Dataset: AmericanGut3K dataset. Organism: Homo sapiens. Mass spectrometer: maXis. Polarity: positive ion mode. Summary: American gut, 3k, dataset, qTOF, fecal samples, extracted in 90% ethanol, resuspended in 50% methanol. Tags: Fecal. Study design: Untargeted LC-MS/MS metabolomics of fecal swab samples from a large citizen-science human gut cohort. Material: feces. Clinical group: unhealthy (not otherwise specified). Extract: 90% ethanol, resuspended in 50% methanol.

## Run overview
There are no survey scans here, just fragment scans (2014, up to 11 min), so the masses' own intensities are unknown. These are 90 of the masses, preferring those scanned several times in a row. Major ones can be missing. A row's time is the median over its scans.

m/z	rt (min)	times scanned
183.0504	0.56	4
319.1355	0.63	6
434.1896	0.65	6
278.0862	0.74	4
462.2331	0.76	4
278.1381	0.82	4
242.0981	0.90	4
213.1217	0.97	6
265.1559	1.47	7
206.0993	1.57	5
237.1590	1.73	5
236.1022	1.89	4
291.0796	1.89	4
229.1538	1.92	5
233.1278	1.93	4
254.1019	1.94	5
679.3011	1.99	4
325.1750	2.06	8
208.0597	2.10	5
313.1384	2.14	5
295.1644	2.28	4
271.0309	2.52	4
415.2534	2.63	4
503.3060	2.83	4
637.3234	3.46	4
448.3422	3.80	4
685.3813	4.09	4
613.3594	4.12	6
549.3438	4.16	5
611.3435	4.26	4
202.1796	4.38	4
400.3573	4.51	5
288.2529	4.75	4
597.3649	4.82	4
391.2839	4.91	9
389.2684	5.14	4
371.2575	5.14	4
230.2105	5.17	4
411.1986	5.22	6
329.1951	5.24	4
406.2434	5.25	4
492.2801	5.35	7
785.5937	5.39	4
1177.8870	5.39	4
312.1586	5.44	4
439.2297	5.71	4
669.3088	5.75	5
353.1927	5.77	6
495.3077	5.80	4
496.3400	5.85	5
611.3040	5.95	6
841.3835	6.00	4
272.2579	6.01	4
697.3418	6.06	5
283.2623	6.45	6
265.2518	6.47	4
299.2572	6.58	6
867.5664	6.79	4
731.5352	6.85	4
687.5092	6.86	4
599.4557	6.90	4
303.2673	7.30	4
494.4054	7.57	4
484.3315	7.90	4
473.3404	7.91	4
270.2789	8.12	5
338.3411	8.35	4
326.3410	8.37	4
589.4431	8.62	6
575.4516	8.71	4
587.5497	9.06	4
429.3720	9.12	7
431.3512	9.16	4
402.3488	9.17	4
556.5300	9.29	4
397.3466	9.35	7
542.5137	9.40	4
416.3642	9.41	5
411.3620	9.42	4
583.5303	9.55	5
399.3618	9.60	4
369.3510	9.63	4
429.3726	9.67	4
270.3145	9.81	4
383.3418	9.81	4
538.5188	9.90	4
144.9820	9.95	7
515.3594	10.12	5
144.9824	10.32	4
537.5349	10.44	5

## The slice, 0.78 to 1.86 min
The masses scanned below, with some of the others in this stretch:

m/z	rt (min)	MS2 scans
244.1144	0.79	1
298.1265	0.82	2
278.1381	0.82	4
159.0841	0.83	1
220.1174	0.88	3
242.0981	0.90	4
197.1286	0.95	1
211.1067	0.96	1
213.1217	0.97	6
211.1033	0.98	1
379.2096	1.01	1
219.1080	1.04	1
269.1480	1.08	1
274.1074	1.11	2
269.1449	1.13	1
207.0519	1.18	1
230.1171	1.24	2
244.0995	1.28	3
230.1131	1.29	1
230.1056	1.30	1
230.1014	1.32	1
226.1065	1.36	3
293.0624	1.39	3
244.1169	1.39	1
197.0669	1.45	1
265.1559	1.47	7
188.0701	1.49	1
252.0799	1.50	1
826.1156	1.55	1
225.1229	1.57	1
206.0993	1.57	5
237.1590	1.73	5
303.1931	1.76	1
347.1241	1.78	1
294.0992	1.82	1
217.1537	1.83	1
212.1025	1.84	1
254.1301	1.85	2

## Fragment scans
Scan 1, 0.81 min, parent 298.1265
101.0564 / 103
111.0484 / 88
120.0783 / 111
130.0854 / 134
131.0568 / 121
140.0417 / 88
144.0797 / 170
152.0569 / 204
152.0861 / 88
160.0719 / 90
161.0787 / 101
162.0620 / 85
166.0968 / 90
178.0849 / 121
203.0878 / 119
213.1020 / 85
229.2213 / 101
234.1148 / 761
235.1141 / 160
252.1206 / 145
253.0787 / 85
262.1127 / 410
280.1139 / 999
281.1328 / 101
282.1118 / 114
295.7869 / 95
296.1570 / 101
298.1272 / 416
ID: Composition C14H20NO6+; not identified further. A better scan would help confirm this.

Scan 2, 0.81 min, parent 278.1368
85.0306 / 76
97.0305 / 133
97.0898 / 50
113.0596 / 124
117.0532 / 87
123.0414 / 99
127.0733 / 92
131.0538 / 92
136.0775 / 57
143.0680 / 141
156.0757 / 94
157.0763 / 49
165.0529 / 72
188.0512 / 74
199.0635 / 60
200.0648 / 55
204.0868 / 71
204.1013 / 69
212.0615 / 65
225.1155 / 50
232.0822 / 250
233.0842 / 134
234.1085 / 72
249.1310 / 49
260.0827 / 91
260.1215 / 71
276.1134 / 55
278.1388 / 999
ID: Tentative composition C15H20NO4+. A better scan would help confirm this.

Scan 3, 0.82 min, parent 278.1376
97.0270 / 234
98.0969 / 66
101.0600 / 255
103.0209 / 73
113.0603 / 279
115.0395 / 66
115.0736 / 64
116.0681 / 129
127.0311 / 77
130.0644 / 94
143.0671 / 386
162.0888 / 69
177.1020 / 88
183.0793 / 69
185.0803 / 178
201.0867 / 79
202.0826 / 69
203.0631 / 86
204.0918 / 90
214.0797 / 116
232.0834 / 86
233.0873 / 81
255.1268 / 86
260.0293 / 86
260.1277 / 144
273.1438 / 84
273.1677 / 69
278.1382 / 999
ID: Tentative composition C15H20NO4+. A better scan would help confirm this.

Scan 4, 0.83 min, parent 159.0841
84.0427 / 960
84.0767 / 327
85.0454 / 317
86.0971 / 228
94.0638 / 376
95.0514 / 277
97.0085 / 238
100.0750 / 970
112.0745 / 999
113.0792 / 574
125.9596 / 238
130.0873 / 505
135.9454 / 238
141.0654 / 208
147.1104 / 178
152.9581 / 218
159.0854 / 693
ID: Losses from the precursor: CH2O2 to 113.0792. Small ions: 86.0971 C5H12N+. Commonly read as 86.0971 (leucine or isoleucine immonium), though other structures fit. No formula scored well. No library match.

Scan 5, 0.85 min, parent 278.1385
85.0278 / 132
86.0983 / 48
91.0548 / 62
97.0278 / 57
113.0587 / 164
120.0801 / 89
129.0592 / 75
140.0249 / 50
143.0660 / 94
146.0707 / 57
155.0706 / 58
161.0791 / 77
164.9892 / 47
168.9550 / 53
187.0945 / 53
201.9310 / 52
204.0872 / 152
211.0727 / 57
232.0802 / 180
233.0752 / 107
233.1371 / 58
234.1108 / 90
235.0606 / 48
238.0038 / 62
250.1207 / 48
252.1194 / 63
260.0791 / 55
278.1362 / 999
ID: Likely formula C15H19NO4 ([M+H]+, ion C15H20NO4+).

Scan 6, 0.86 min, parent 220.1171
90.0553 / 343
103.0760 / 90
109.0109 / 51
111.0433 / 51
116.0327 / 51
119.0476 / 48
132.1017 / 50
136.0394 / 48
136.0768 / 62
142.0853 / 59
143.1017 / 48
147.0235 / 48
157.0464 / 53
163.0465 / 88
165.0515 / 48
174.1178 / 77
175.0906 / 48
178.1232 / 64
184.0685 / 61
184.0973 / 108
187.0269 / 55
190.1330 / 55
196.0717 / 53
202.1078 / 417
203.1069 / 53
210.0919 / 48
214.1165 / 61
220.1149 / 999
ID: Formula candidates: C9H18NO5+, score 0.92. Top candidate: [M+H]+ of C9H17NO5. Assuming C9H18NO5+: assigned product ions: 202.1078 C9H16NO4+, 184.0973 C9H14NO3+, 142.0853 C7H12NO2+, 136.0394 C7H6NO2+, 132.1017 C6H14NO2+, 119.0476 C8H7O+, 116.0327 C4H6NO3+, 111.0433 C6H7O2+, 103.0760 C5H11O2+, 90.0553 C3H8NO2+. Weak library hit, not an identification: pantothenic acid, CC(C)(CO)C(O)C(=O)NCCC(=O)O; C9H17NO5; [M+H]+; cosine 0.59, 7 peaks.

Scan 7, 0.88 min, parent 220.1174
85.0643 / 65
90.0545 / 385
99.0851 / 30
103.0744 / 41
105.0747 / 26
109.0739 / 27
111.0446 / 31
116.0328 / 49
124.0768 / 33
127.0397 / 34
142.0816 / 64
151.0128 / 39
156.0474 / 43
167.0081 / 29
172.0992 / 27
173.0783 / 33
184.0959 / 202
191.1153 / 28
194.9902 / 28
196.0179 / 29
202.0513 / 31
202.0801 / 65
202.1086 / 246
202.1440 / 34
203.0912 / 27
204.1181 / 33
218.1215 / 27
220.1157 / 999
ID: [M+H]+ of C9H17NO5; best candidate, uncertain: pantothenic acid, CC(C)(CO)C(O)C(=O)NCCC(=O)O.
Peak assignments:
  85.0643 = C5H9O+
  90.0545 = C3H8NO2+
  103.0744 = C5H11O2+
  111.0446 = C6H7O2+
  116.0328 = C4H6NO3+
  127.0397 = C6H7O3+
  184.0959 = C9H14NO3+ loss of 2 H2O
  203.0912 = C9H15O5+ loss of NH3
  220.1157 = C9H18NO5+ (precursor)
Chance of each structure for C9H17NO5 [M+H]+:
  0.58 pantothenic acid, CC(C)(CO)C(O)C(=O)NCCC(=O)O
  0.42 other

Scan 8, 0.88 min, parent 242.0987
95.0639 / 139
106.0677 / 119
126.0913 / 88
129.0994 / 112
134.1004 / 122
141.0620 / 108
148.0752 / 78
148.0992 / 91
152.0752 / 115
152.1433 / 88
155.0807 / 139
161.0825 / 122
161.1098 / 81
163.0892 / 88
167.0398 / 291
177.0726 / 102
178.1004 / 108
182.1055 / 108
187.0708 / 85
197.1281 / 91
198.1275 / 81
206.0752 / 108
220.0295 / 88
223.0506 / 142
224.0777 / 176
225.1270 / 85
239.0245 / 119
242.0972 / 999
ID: Appears at about the same time as scan 7, and the two masses fit one molecule, C9H17NO5, as [M+H]+ there and [M+Na]+ here. The ion is then C9H17NNaO5+.

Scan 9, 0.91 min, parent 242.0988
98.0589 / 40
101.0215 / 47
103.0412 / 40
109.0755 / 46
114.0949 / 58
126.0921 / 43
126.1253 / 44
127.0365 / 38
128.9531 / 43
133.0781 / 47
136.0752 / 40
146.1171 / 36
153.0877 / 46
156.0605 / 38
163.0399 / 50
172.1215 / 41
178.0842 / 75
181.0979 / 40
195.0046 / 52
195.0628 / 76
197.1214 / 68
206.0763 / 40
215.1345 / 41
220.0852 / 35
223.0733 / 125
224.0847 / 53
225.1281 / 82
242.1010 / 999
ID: Elutes with scan 7, and together they fit one molecule, C9H17NO5, as [M+H]+ there and [M+Na]+ here. That would make the ion C9H17NNaO5+.

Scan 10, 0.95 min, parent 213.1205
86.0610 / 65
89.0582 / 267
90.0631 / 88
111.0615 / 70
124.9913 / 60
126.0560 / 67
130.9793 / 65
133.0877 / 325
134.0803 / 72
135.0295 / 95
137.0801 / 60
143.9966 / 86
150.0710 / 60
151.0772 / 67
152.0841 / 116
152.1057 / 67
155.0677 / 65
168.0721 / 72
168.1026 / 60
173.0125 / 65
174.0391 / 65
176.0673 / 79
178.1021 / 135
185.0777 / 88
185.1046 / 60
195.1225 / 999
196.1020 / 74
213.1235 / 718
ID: Small ions: 134.0803 C5H12NO3+, 89.0582 C4H9O2+, 86.0610 C4H8NO+. Commonly read as 89.0582 (polyethylene glycol unit), though other structures fit. No formula scored well. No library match.

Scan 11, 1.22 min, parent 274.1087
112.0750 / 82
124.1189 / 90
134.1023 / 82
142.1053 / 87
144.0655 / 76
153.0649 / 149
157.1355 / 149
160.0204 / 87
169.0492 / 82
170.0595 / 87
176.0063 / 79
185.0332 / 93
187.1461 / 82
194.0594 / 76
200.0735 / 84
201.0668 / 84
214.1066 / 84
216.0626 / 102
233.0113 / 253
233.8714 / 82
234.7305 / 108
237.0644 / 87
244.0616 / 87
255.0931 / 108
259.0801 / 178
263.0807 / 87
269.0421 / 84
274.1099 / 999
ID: Small ions: 144.0655 C6H10NO3+. No formula scored well. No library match.

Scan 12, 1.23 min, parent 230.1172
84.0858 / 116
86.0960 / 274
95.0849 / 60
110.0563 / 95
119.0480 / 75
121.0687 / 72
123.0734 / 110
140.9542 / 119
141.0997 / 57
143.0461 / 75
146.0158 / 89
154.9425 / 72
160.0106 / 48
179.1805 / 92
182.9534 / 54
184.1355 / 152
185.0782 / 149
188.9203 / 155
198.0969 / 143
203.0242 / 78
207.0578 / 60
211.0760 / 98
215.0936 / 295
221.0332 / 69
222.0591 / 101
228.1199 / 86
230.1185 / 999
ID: Tentative composition C14H16NO2+.

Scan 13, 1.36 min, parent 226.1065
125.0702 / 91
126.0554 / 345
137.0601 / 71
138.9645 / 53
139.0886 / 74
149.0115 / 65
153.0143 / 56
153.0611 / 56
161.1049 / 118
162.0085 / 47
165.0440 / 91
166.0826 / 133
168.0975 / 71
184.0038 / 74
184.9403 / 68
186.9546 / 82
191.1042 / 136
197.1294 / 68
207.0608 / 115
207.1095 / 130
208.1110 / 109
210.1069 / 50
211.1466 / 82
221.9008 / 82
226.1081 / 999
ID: Tentative composition C11H16NO4+. A better scan would help confirm this.

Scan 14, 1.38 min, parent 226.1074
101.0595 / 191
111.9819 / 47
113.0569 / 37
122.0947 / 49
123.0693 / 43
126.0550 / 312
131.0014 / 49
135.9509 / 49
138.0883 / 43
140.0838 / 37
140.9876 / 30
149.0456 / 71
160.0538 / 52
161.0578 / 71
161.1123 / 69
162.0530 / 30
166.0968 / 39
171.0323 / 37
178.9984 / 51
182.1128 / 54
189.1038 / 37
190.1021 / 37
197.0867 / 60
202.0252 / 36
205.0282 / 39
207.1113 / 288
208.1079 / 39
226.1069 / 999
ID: Tentative composition C11H16NO4+.

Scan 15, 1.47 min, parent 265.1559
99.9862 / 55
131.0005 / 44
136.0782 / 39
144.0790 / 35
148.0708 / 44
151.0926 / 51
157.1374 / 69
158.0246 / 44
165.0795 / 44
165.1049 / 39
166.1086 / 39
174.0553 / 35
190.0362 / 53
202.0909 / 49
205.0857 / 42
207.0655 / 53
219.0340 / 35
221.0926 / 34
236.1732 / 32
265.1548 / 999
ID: Tentative composition C14H21N2O3+. A better scan would help confirm this.

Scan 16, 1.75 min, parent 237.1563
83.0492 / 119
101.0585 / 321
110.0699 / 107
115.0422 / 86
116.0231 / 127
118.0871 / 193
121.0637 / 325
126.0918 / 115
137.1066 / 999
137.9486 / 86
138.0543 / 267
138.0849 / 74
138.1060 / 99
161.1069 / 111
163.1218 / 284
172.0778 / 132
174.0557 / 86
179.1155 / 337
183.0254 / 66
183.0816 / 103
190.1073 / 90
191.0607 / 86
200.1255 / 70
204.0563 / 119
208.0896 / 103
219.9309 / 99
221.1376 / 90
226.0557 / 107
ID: Small ions: 126.0918 C7H12NO+, 118.0871 C5H12NO2+. No formula scored well. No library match.

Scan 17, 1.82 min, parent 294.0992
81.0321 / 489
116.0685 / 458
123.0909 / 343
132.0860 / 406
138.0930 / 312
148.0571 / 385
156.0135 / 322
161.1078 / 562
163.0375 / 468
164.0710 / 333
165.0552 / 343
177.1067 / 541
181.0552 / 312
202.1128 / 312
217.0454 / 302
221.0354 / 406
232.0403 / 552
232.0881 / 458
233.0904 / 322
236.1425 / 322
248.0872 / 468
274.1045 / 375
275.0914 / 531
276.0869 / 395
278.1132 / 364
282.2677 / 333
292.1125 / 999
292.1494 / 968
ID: Losses from the precursor: H2O to 276.0869, C5H7NO3 to 165.0552. Small ions: 123.0909 C7H11N2+. No formula scored well. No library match.

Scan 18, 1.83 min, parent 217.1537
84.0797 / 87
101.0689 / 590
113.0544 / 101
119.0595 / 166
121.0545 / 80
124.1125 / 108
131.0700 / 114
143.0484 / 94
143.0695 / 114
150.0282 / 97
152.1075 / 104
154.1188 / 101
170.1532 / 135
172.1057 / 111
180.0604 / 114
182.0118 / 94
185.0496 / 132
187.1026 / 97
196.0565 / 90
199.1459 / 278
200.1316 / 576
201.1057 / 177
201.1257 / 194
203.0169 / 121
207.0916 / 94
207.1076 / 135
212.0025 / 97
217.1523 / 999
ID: Likely formula C10H20N2O3 ([M+H]+, ion C10H21N2O3+).

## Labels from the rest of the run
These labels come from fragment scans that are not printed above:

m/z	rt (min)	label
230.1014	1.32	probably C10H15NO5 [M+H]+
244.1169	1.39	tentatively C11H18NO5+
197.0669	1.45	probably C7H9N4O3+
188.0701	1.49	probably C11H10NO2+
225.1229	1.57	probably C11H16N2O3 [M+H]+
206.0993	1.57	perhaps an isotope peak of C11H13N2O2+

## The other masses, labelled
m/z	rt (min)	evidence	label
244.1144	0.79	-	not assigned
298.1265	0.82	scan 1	probably C14H20NO6+
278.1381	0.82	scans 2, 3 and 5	probably C15H19NO4 [M+H]+
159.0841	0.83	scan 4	not assigned
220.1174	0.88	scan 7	tentatively pantothenic acid, C9H17NO5 [M+H]+
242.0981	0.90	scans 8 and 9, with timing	probably [M+Na]+ of the molecule that gives 220.1174 (tentatively pantothenic acid)
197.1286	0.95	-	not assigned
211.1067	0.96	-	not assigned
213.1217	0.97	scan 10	not assigned
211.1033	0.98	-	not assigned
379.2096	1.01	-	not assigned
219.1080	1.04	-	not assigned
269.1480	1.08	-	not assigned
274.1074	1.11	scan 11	not assigned
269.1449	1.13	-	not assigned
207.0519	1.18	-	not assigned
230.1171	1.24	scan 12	tentatively C14H16NO2+
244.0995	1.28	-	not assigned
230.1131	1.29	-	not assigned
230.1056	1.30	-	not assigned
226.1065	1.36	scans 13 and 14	tentatively C11H16NO4+
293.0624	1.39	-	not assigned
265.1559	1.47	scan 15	tentatively C14H21N2O3+
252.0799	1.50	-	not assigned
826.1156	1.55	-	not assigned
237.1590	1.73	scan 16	not assigned
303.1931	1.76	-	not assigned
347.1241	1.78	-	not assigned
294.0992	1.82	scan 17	not assigned
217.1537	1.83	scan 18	probably C10H20N2O3 [M+H]+
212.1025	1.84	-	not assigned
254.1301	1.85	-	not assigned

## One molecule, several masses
- At 0.88 min, 2 masses probably come from one molecule, tentatively pantothenic acid (C9H17NO5): 220.1174 [M+H]+ and 242.0981 [M+Na]+.